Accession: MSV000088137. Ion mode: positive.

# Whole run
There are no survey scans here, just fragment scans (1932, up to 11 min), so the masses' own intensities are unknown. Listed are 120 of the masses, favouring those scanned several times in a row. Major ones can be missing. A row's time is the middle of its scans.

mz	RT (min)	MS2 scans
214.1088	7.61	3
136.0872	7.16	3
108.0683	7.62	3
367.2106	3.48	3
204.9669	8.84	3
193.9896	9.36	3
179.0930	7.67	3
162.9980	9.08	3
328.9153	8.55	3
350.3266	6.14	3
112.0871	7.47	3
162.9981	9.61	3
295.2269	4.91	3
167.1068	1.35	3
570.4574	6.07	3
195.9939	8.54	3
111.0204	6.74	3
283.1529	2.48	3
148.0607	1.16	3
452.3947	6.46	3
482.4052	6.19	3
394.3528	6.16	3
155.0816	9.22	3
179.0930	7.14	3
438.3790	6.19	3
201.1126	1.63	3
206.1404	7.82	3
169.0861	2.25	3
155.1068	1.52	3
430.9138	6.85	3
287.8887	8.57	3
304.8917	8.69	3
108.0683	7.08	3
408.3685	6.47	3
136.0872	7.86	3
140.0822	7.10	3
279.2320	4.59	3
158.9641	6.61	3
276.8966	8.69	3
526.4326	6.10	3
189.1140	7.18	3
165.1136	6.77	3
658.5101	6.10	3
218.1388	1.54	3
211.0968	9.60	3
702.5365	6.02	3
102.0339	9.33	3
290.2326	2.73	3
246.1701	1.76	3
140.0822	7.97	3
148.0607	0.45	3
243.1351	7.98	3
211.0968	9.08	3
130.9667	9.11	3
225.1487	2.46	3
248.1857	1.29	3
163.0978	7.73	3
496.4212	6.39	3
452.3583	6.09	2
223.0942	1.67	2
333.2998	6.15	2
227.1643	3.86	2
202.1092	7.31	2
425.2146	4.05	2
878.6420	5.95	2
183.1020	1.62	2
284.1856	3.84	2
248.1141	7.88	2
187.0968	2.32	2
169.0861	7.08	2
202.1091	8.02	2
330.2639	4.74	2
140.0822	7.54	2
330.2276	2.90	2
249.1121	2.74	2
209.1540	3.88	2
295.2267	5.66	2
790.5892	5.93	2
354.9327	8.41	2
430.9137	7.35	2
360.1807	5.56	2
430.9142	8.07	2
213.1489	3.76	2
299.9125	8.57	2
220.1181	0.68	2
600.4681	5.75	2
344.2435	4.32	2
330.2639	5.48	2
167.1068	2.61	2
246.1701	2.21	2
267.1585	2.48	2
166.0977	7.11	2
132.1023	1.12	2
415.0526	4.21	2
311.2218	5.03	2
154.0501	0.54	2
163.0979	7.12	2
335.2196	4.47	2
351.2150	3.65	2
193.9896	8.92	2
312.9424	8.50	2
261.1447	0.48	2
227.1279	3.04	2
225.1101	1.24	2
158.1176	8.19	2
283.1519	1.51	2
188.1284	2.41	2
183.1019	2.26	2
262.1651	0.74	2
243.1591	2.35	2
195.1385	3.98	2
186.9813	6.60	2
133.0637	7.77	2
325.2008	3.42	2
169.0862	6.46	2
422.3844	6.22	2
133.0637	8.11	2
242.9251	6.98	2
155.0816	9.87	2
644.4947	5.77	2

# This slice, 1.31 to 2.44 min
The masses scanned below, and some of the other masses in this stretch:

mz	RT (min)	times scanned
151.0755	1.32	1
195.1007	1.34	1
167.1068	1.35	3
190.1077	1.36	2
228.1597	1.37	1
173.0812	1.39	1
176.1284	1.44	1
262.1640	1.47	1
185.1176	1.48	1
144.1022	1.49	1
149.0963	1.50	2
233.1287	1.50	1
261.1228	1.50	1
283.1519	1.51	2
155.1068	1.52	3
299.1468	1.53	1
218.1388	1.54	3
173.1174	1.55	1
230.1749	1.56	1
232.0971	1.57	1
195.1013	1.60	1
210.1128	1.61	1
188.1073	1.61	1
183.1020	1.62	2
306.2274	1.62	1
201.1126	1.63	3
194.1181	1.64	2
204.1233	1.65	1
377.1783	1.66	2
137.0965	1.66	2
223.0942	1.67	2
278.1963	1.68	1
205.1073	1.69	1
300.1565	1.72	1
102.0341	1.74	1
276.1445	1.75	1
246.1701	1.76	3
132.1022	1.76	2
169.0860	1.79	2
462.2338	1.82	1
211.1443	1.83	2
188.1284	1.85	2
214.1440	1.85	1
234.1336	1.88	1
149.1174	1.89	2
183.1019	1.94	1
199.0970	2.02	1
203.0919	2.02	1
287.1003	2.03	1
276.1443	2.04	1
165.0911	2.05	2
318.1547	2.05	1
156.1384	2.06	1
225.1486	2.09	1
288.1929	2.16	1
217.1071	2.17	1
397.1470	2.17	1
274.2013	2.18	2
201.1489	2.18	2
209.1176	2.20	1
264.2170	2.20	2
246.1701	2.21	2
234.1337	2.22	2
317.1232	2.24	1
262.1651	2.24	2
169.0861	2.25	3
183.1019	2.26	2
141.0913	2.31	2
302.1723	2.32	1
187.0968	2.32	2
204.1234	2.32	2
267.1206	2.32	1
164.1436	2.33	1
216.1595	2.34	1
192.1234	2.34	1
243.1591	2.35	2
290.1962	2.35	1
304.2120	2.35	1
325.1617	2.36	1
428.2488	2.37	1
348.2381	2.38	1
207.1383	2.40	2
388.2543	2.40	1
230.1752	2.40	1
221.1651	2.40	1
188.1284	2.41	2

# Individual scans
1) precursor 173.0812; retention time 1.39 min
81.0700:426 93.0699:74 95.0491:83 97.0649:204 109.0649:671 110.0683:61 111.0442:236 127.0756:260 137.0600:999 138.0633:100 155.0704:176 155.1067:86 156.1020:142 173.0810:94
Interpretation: Composition C8H13O4+; not identified further.
Peak formulas, by exact mass: m/z 81.0700 C6H9+ loss of C2H4O4; m/z 93.0699 C7H9+ loss of CH4O4; m/z 95.0491 C6H7O+ loss of C2H6O3; m/z 97.0649 C6H9O+ loss of C2H4O3; m/z 109.0649 C7H9O+ loss of CH2O2 + H2O; m/z 111.0442 C6H7O2+ loss of C2H6O2; m/z 127.0756 C7H11O2+ loss of CH2O2; m/z 137.0600 C8H9O2+ loss of 2 H2O; m/z 155.0704 C8H11O3+ loss of H2O; m/z 173.0810 C8H13O4+ precursor

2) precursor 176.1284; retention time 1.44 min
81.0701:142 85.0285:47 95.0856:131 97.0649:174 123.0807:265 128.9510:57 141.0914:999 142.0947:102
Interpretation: C8H18NO3+; most likely C8H14O3 as [M+NH4]+. No structure assigned.
Peak formulas, by exact mass: m/z 81.0701 C6H9+; m/z 85.0285 C4H5O2+; m/z 95.0856 C7H11+; m/z 97.0649 C6H9O+; m/z 123.0807 C8H11O+ loss of 2 H2O + NH3; m/z 141.0914 C8H13O2+ loss of H2O + NH3

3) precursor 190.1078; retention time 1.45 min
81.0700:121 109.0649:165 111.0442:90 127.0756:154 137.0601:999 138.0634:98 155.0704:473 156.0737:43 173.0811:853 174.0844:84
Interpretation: Composition C8H16NO4+; not identified further.
Peak formulas, by exact mass: m/z 81.0700 C6H9+; m/z 109.0649 C7H9O+; m/z 111.0442 C6H7O2+; m/z 127.0756 C7H11O2+ loss of CH5NO2; m/z 137.0601 C8H9O2+ loss of 2 H2O + NH3; m/z 155.0704 C8H11O3+ loss of H2O + NH3; m/z 173.0811 C8H13O4+ loss of NH3

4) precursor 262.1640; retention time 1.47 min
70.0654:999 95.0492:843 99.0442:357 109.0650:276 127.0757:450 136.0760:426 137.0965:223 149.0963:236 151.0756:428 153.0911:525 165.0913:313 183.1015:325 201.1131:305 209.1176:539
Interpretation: Composition C12H24NO5+; not identified further.
Peak formulas, by exact mass: m/z 95.0492 C6H7O+; m/z 99.0442 C5H7O2+; m/z 109.0650 C7H9O+; m/z 127.0757 C7H11O2+; m/z 137.0965 C9H13O+; m/z 149.0963 C10H13O+; m/z 151.0756 C9H11O2+; m/z 153.0911 C9H13O2+; m/z 165.0913 C10H13O2+; m/z 183.1015 C10H15O3+; m/z 201.1131 C10H17O4+ loss of C2H7NO; m/z 209.1176 C12H17O3+ loss of 2 H2O + NH3

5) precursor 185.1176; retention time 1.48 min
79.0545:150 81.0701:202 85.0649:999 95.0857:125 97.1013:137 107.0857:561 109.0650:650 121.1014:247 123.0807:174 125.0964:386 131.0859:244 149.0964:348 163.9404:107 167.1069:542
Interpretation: Composition C10H17O3+; not identified further.
Peak formulas, by exact mass: m/z 79.0545 C6H7+; m/z 81.0701 C6H9+; m/z 85.0649 C5H9O+; m/z 95.0857 C7H11+ loss of C3H6O3; m/z 97.1013 C7H13+ loss of C3H4O3; m/z 107.0857 C8H11+ loss of C2H6O3; m/z 109.0650 C7H9O+ loss of C3H8O2; m/z 121.1014 C9H13+ loss of CH2O2 + H2O; m/z 123.0807 C8H11O+ loss of C2H6O2; m/z 125.0964 C8H13O+ loss of C2H4O2; m/z 131.0859 C10H11+ loss of 3 H2O; m/z 149.0964 C10H13O+ loss of 2 H2O; m/z 167.1069 C10H15O2+ loss of H2O

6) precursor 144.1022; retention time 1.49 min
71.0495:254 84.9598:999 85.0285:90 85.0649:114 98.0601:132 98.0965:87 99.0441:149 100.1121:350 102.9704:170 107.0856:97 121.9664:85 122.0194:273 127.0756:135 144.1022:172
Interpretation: Best ion formula, uncertain: C7H14NO2+. Some main peaks are unassigned, so the spectrum may be mixed.

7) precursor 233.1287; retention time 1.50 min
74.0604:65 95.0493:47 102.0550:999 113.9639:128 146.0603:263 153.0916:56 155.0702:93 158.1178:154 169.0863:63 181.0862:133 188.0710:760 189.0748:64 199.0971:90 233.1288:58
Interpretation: Likely 2-(dimethylamino)-3-(1H-indol-3-yl)propanoic acid, CN(C)C(Cc1c[nH]c2ccccc12)C(=O)O (C13H16N2O2, [M+H]+). Class: Indoles and derivatives.
Peak formulas, by exact mass: m/z 74.0604 C3H8NO+; m/z 95.0493 C6H7O+; m/z 102.0550 C4H8NO2+; m/z 146.0603 C9H8NO+ loss of C4H9NO; m/z 153.0916 C9H13O2+ loss of C4H4N2; m/z 188.0710 C11H10NO2+ loss of C2H7N; m/z 233.1288 C13H17N2O2+ precursor
Candidates for C13H16N2O2 [M+H]+, with the chance of each: 0.73 2-(dimethylamino)-3-(1H-indol-3-yl)propanoic acid, CN(C)C(Cc1c[nH]c2ccccc12)C(=O)O; 0.27 other

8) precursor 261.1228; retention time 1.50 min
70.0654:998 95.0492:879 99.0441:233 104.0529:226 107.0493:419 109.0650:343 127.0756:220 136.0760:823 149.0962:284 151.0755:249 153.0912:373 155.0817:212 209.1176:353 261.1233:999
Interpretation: [M+H]+ of C14H16N2O3; a weak lead is cyclo(tyrosyl-prolyl), O=C1NC(Cc2ccc(O)cc2)C(=O)N2CCCC12 or something close to it. Class: Carboxylic acids and derivatives.
Peak formulas, by exact mass: m/z 70.0654 C4H8N+; m/z 95.0492 C6H7O+; m/z 99.0441 C5H7O2+; m/z 107.0493 C7H7O+; m/z 109.0650 C7H9O+; m/z 127.0756 C7H11O2+; m/z 136.0760 C8H10NO+; m/z 149.0962 C10H13O+; m/z 151.0755 C9H11O2+; m/z 153.0912 C9H13O2+; m/z 155.0817 C7H11N2O2+; m/z 261.1233 C14H17N2O3+ precursor

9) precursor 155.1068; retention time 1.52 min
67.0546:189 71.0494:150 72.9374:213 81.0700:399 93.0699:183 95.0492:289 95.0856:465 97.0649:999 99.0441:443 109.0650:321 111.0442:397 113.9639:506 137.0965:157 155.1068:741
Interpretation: Composition C9H15O2+; not identified further.
Peak formulas, by exact mass: m/z 67.0546 C5H7+ loss of C4H8O2; m/z 71.0494 C4H7O+ loss of C5H8O; m/z 81.0700 C6H9+ loss of C3H6O2; m/z 93.0699 C7H9+ loss of C2H6O2; m/z 95.0492 C6H7O+ loss of C3H8O; m/z 95.0856 C7H11+ loss of C2H4O2; m/z 97.0649 C6H9O+ loss of C3H6O; m/z 99.0441 C5H7O2+ loss of C4H8; m/z 109.0650 C7H9O+ loss of C2H6O; m/z 111.0442 C6H7O2+ loss of C3H8; m/z 137.0965 C9H13O+ loss of H2O; m/z 155.1068 C9H15O2+ precursor

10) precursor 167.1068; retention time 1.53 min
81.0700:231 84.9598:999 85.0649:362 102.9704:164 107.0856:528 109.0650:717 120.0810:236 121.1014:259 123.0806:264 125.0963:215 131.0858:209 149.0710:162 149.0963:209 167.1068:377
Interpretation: Mass differences fit 2 H2O to 131.0858, C2H2O to 125.0963, CH2O2 to 121.1014, C2H4O2 to 107.0856. Fragments with one fitting formula: 149.0963 C10H13O+, 125.0963 C8H13O+, 123.0806 C8H11O+, 121.1014 C9H13+, 120.0810 C8H10N+, 109.0650 C7H9O+, 107.0856 C8H11+, 85.0649 C5H9O+, 81.0700 C6H9+.

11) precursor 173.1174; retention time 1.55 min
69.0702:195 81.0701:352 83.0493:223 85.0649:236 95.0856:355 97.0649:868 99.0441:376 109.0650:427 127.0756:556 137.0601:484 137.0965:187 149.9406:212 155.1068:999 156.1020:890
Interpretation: C9H17O3+; most likely C9H16O3 as [M+H]+. No structure assigned.
Peak formulas, by exact mass: m/z 69.0702 C5H9+; m/z 81.0701 C6H9+ loss of C3H8O3; m/z 83.0493 C5H7O+ loss of C4H10O2; m/z 85.0649 C5H9O+ loss of C4H8O2; m/z 95.0856 C7H11+ loss of C2H6O3; m/z 97.0649 C6H9O+ loss of C3H8O2; m/z 99.0441 C5H7O2+ loss of C4H10O; m/z 109.0650 C7H9O+; m/z 127.0756 C7H11O2+ loss of C2H6O; m/z 137.0965 C9H13O+ loss of 2 H2O; m/z 155.1068 C9H15O2+ loss of H2O

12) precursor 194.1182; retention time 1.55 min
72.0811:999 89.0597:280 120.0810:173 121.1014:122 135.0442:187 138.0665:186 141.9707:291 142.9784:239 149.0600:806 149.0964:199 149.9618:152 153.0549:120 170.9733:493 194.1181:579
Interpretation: C11H16NO2+; most likely C11H15NO2 as [M+H]+. No structure assigned. Class: Benzene and substituted derivatives.
Peak formulas, by exact mass: m/z 72.0811 C4H10N+; m/z 120.0810 C8H10N+ loss of C3H6O2; m/z 121.1014 C9H13+ loss of C2H3NO2; m/z 135.0442 C8H7O2+ loss of C3H9N; m/z 149.0600 C9H9O2+ loss of C2H7N; m/z 149.0964 C10H13O+ loss of CH3NO; m/z 194.1181 C11H16NO2+ precursor
Candidates for C11H15NO2 [M+H]+, with the chance of each: 0.40 2-(Dimethylamino)ethyl benzoate, CN(C)CCOC(=O)c1ccccc1; 0.60 other

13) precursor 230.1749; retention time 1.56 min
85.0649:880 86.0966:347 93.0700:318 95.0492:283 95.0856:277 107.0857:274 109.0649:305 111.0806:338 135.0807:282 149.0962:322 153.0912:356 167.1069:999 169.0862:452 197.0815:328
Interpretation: Composition C12H24NO3+; not identified further.
Peak formulas, by exact mass: m/z 85.0649 C5H9O+; m/z 93.0700 C7H9+; m/z 95.0492 C6H7O+; m/z 95.0856 C7H11+; m/z 107.0857 C8H11+; m/z 109.0649 C7H9O+; m/z 111.0806 C7H11O+; m/z 135.0807 C9H11O+; m/z 149.0962 C10H13O+; m/z 153.0912 C9H13O2+; m/z 167.1069 C10H15O2+

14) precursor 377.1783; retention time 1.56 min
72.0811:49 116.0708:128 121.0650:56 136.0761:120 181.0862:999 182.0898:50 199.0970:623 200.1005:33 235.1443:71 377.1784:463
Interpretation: Fragments with one fitting formula: 136.0761 C8H10NO+, 121.0650 C8H9O+, 116.0708 C5H10NO2+.

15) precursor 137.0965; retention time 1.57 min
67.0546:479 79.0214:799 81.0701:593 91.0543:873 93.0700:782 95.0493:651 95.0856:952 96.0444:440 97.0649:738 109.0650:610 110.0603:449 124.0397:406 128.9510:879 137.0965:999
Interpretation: Composition C9H13O+; not identified further. Possibly formed in the source.
Peak formulas, by exact mass: m/z 67.0546 C5H7+ loss of C4H6O; m/z 81.0701 C6H9+ loss of C3H4O; m/z 91.0543 C7H7+ loss of C2H6O; m/z 93.0700 C7H9+ loss of C2H4O; m/z 95.0493 C6H7O+ loss of C3H6; m/z 95.0856 C7H11+ loss of C2H2O; m/z 97.0649 C6H9O+ loss of C3H4; m/z 109.0650 C7H9O+ loss of C2H4; m/z 137.0965 C9H13O+ precursor

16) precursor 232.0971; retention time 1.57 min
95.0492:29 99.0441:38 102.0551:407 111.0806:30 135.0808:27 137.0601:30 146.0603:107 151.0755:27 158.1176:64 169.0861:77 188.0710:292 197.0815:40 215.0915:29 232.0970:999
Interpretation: Composition C13H14NO3+; not identified further. This scan alone may not settle the call.
Peak formulas, by exact mass: m/z 95.0492 C6H7O+; m/z 99.0441 C5H7O2+; m/z 102.0551 C4H8NO2+; m/z 111.0806 C7H11O+; m/z 135.0808 C9H11O+ loss of C4H3NO2; m/z 137.0601 C8H9O2+ loss of C5H5NO; m/z 146.0603 C9H8NO+ loss of C4H6O2; m/z 151.0755 C9H11O2+ loss of C4H3NO; m/z 188.0710 C11H10NO2+ loss of C2H4O; m/z 232.0970 C13H14NO3+ precursor

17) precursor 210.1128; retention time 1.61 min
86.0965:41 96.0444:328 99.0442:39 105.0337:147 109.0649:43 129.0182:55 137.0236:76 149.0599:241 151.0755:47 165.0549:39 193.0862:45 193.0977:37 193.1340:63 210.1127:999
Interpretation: Composition C11H16NO3+; not identified further.
Peak formulas, by exact mass: m/z 86.0965 C5H12N+; m/z 96.0444 C5H6NO+; m/z 99.0442 C5H7O2+; m/z 105.0337 C7H5O+; m/z 109.0649 C7H9O+; m/z 137.0236 C7H5O3+ loss of C4H11N; m/z 149.0599 C9H9O2+ loss of C2H7NO; m/z 151.0755 C9H11O2+ loss of C2H5NO; m/z 165.0549 C9H9O3+ loss of C2H7N; m/z 193.0862 C11H13O3+ loss of NH3; m/z 210.1127 C11H16NO3+ precursor

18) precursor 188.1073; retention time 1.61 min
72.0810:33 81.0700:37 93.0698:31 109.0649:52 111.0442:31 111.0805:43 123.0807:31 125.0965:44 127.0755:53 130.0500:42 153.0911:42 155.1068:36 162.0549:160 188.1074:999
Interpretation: Best ion formula, uncertain: C12H14NO+. This scan alone may not settle the call.

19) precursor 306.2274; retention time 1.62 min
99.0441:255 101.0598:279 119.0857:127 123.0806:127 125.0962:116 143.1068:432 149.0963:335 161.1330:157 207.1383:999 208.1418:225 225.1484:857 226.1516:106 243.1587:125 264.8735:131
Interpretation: C15H32NO5+; most likely C15H28O5 as [M+NH4]+. No structure assigned. This scan alone may not settle the call.
Peak formulas, by exact mass: m/z 99.0441 C5H7O2+; m/z 101.0598 C5H9O2+; m/z 119.0857 C9H11+; m/z 123.0806 C8H11O+; m/z 125.0962 C8H13O+; m/z 143.1068 C8H15O2+; m/z 149.0963 C10H13O+; m/z 161.1330 C12H17+; m/z 207.1383 C13H19O2+; m/z 225.1484 C13H21O3+; m/z 243.1587 C13H23O4+

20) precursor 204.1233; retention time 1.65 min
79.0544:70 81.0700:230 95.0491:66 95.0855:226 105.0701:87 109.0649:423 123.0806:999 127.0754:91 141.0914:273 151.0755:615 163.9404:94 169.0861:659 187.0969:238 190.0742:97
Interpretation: Composition C9H18NO4+; not identified further.
Peak formulas, by exact mass: m/z 79.0544 C6H7+; m/z 81.0700 C6H9+; m/z 95.0491 C6H7O+; m/z 95.0855 C7H11+; m/z 105.0701 C8H9+; m/z 109.0649 C7H9O+; m/z 123.0806 C8H11O+; m/z 127.0754 C7H11O2+ loss of C2H7NO2; m/z 141.0914 C8H13O2+ loss of CH5NO2; m/z 151.0755 C9H11O2+ loss of 2 H2O + NH3; m/z 169.0861 C9H13O3+ loss of H2O + NH3; m/z 187.0969 C9H15O4+ loss of NH3

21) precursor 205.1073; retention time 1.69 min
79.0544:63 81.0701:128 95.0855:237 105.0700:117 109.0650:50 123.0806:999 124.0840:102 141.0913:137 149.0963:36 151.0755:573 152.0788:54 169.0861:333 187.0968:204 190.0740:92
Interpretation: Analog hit: Hydroxysebacic acid | O=C(O)CCCCCCC(O)CC(=O)O | [M+H]+ | delta -14.0157 | -CH2. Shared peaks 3, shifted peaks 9. That gives C9H16O5 ([M+H]+). The scaffold is a hypothesis.
Peak formulas, by exact mass: m/z 79.0544 C6H7+; m/z 81.0701 C6H9+; m/z 95.0855 C7H11+; m/z 105.0700 C8H9+; m/z 109.0650 C7H9O+; m/z 123.0806 C8H11O+; m/z 141.0913 C8H13O2+ loss of CH2O2 + H2O; m/z 151.0755 C9H11O2+ loss of 3 H2O; m/z 169.0861 C9H13O3+ loss of 2 H2O; m/z 187.0968 C9H15O4+ loss of H2O

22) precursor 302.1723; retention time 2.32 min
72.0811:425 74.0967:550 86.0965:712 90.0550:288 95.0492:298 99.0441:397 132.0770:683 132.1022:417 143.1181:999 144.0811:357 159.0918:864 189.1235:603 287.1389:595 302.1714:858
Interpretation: Best ion formula, uncertain: C13H24N3O5+. This scan alone may not settle the call.
Peak formulas, by exact mass: m/z 72.0811 C4H10N+; m/z 74.0967 C4H12N+; m/z 86.0965 C5H12N+; m/z 90.0550 C3H8NO2+; m/z 95.0492 C6H7O+; m/z 99.0441 C5H7O2+; m/z 132.0770 C4H10N3O2+; m/z 132.1022 C6H14NO2+; m/z 143.1181 C7H15N2O+; m/z 144.0811 C10H10N+; m/z 159.0918 C10H11N2+; m/z 189.1235 C8H17N2O3+; m/z 302.1714 C13H24N3O5+ precursor

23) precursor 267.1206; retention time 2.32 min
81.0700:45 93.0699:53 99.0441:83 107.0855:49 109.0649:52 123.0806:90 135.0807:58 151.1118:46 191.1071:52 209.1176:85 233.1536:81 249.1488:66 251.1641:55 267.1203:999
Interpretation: C12H20NaO5+; most likely C12H20O5 as [M+Na]+. No structure assigned.
Peak formulas, by exact mass: m/z 81.0700 C6H9+; m/z 93.0699 C7H9+; m/z 99.0441 C5H7O2+; m/z 107.0855 C8H11+; m/z 109.0649 C7H9O+; m/z 123.0806 C8H11O+; m/z 135.0807 C9H11O+; m/z 151.1118 C10H15O+; m/z 191.1071 C12H15O2+; m/z 209.1176 C12H17O3+; m/z 267.1203 C12H20NaO5+ precursor

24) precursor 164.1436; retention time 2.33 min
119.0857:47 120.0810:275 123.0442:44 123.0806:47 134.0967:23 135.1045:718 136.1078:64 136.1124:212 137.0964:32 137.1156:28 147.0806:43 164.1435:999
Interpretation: [M+H]+ of C11H17N; best candidate, uncertain: N,N-diethyl-3-methylaniline, CCN(CC)c1cccc(C)c1.
Peak formulas, by exact mass: m/z 119.0857 C9H11+ loss of C2H7N; m/z 120.0810 C8H10N+ loss of C3H8; m/z 135.1045 C9H13N+•; m/z 136.1124 C9H14N+ loss of C2H4; m/z 164.1435 C11H18N+ precursor
Candidates for C11H17N [M+H]+, with the chance of each: 0.53 N,N-diethyl-3-methylaniline, CCN(CC)c1cccc(C)c1; 0.04 N,N-diethyl-4-methylaniline, CCN(CC)c1ccc(C)cc1; 0.43 other

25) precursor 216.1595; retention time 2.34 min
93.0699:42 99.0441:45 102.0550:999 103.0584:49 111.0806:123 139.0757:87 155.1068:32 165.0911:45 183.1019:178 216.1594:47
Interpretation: C11H22NO3+; most likely C11H21NO3 as [M+H]+. No structure assigned.
Peak formulas, by exact mass: m/z 93.0699 C7H9+; m/z 99.0441 C5H7O2+; m/z 102.0550 C4H8NO2+; m/z 111.0806 C7H11O+; m/z 139.0757 C8H11O2+; m/z 216.1594 C11H22NO3+ precursor

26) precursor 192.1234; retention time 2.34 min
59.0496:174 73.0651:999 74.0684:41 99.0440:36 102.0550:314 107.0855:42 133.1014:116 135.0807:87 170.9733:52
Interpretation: C8H18NO4+; most likely C8H17NO4 as [M+H]+. No structure assigned.
Peak formulas, by exact mass: m/z 59.0496 C3H7O+; m/z 73.0651 C4H9O+; m/z 102.0550 C4H8NO2+ loss of C4H10O2
Candidates for C8H17NO4 [M+H]+, with the chance of each: 0.14 1-(1-methoxypropan-2-yloxy)propan-2-yl carbamate, COCC(C)OCC(C)OC(N)=O; 0.03 2-(2-methoxypropoxy)propyl carbamate, COC(C)COC(C)COC(N)=O; 0.83 other

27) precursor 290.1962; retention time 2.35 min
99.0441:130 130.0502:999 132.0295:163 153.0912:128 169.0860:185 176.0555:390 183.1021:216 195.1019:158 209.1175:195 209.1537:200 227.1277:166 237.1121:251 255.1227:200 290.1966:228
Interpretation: Best ion formula, uncertain: C14H28NO5+. This scan alone may not settle the call.
Peak formulas, by exact mass: m/z 99.0441 C5H7O2+; m/z 130.0502 C5H8NO3+; m/z 132.0295 C4H6NO4+; m/z 153.0912 C9H13O2+; m/z 176.0555 C6H10NO5+; m/z 195.1019 C11H15O3+; m/z 209.1175 C12H17O3+; m/z 209.1537 C13H21O2+; m/z 227.1277 C12H19O4+; m/z 290.1966 C14H28NO5+ precursor

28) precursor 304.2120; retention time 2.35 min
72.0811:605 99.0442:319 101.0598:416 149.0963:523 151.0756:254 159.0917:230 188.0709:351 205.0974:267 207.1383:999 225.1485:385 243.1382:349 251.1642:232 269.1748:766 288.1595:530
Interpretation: Best ion formula, uncertain: C15H30NO5+.
Peak formulas, by exact mass: m/z 99.0442 C5H7O2+; m/z 101.0598 C5H9O2+; m/z 149.0963 C10H13O+; m/z 151.0756 C9H11O2+; m/z 207.1383 C13H19O2+; m/z 225.1485 C13H21O3+; m/z 251.1642 C15H23O3+ loss of 2 H2O + NH3; m/z 269.1748 C15H25O4+ loss of H2O + NH3

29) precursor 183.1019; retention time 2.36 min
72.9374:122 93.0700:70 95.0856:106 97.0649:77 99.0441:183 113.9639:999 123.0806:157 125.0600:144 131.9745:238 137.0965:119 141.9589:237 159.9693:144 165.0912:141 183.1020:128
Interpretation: C10H15O3+; most likely C10H14O3 as [M+H]+. No structure assigned. Some main peaks are unassigned, so the spectrum may be mixed.

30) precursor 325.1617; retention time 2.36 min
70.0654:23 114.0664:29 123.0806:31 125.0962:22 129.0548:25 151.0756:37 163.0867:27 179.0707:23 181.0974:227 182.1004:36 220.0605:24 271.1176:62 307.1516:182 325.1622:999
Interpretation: Formula candidates: C13H21N6O4+, score 0.81. If right, neutral C13H20N6O4, [M+H]+. Assuming C13H21N6O4+: assigned product ions: 307.1516 C13H19N6O3+, 181.0974 C9H13N2O2+, 163.0867 C9H11N2O+, 151.0756 C9H11O2+, 129.0548 C6H9O3+, 125.0962 C8H13O+, 123.0806 C8H11O+, 114.0664 C4H8N3O+, 70.0654 C4H8N+. Mass differences fit H2O to 307.1516.

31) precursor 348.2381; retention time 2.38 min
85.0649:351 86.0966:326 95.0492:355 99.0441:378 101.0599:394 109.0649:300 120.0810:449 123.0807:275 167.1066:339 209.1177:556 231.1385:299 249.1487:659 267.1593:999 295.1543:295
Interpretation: Best ion formula, uncertain: C17H34NO6+.
Peak formulas, by exact mass: m/z 85.0649 C5H9O+; m/z 95.0492 C6H7O+; m/z 99.0441 C5H7O2+; m/z 101.0599 C5H9O2+; m/z 109.0649 C7H9O+; m/z 123.0807 C8H11O+; m/z 167.1066 C10H15O2+; m/z 231.1385 C15H19O2+; m/z 249.1487 C15H21O3+; m/z 267.1593 C15H23O4+

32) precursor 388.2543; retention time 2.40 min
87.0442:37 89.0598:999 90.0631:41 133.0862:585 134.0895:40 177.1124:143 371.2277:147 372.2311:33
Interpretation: Likely Octaethylene glycol, OCCOCCOCCOCCOCCOCCOCCOCCO (C16H34O9, [M+NH4]+). Class: Organooxygen compounds.
Peak formulas, by exact mass: m/z 89.0598 C4H9O2+; m/z 133.0862 C6H13O3+; m/z 177.1124 C8H17O4+; m/z 371.2277 C16H35O9+ loss of NH3
Candidates for C16H34O9 [M+NH4]+, with the chance of each: 0.90 Octaethylene glycol, OCCOCCOCCOCCOCCOCCOCCOCCO; 0.10 other

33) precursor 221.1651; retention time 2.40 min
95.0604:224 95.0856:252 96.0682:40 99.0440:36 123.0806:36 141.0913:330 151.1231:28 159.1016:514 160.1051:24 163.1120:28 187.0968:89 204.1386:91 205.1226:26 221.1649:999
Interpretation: C13H21N2O+; most likely C13H20N2O as [M+H]+. No structure assigned.

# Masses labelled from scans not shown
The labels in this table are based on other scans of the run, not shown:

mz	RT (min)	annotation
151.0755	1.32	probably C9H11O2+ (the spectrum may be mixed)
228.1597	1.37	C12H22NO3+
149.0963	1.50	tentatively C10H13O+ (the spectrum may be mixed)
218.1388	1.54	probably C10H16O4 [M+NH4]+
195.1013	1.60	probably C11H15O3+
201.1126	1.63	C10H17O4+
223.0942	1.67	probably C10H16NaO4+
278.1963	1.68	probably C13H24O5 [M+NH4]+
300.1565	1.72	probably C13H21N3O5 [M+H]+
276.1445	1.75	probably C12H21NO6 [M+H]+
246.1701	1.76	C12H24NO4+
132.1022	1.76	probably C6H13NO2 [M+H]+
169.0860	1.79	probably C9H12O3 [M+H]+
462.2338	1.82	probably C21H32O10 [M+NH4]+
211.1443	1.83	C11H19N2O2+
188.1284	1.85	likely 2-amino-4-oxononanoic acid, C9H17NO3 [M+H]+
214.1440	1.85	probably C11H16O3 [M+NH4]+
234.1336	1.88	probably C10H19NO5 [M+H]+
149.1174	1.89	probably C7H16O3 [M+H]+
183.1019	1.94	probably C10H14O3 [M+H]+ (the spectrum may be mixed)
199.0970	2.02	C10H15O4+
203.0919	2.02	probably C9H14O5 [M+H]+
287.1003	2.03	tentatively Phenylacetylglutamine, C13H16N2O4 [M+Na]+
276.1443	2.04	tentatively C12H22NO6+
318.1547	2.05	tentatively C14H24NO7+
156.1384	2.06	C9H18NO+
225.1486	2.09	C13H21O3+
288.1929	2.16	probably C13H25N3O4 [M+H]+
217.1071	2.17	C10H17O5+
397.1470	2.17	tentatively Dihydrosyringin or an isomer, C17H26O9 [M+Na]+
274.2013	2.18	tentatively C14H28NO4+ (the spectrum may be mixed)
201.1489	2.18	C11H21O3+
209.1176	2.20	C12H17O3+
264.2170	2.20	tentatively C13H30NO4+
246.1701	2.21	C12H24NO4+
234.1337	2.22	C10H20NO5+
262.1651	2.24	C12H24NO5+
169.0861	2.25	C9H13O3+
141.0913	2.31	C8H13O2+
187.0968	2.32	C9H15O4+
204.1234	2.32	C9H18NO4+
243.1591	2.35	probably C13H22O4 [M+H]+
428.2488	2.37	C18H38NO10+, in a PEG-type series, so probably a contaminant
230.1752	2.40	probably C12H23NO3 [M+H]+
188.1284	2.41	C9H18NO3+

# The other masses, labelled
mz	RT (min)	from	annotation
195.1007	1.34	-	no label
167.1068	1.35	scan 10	no label
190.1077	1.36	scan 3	C8H16NO4+
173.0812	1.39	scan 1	C8H13O4+
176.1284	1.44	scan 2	probably C8H14O3 [M+NH4]+
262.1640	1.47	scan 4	C12H24NO5+
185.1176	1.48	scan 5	C10H17O3+
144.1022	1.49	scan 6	tentatively C7H14NO2+ (the spectrum may be mixed)
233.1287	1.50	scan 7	likely 2-(dimethylamino)-3-(1H-indol-3-yl)propanoic acid, C13H16N2O2 [M+H]+
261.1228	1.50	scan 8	tentatively cyclo(tyrosyl-prolyl) or an isomer, C14H16N2O3 [M+H]+
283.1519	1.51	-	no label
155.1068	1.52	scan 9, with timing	probably [M+H-H2O]+ of the molecule that gives 173.1174 (C9H16O3)
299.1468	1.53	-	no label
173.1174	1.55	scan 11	probably C9H16O3 [M+H]+
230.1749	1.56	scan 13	C12H24NO3+
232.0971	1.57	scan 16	probably C13H14NO3+
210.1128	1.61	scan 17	C11H16NO3+
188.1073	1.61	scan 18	tentatively C12H14NO+
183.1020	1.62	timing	probably [M+H-H2O]+ of the molecule that gives 218.1388 (C10H16O4)
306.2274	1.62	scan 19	probably C15H28O5 [M+NH4]+
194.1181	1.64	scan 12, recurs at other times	probably C11H15NO2 [M+H]+ (perhaps background, or a peak's tail)
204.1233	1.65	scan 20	C9H18NO4+
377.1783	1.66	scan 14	no label
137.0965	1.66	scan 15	C9H13O+
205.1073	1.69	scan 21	probably C9H16O5 [M+H]+
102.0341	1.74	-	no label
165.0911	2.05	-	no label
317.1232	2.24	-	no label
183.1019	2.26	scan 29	probably C10H14O3 [M+H]+ (the spectrum may be mixed)
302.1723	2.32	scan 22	tentatively C13H24N3O5+
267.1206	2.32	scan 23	probably C12H20O5 [M+Na]+
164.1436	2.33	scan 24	tentatively N,N-diethyl-3-methylaniline, C11H17N [M+H]+
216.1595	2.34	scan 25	probably C11H21NO3 [M+H]+
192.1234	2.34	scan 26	probably C8H17NO4 [M+H]+
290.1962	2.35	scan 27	tentatively C14H28NO5+
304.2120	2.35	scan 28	tentatively C15H30NO5+
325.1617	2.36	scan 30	no label
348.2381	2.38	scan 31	tentatively C17H34NO6+
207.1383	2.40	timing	probably [M+H-2H2O]+ of the molecule that gives 243.1591 (C13H22O4)
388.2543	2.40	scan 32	likely Octaethylene glycol, C16H34O9 [M+NH4]+, usually a lab contaminant
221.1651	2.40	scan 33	probably C13H20N2O [M+H]+

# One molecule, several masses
- At 1.54 min, 2 masses probably come from one molecule, C10H16O4: 218.1388 [M+NH4]+ and 183.1020 [M+H-H2O]+.
- At 1.55 min, 2 masses probably come from one molecule, C9H16O3: 173.1174 [M+H]+ and 155.1068 [M+H-H2O]+.
- At 2.35 min, 2 masses probably come from one molecule, C13H22O4: 243.1591 [M+H]+ and 207.1383 [M+H-2H2O]+.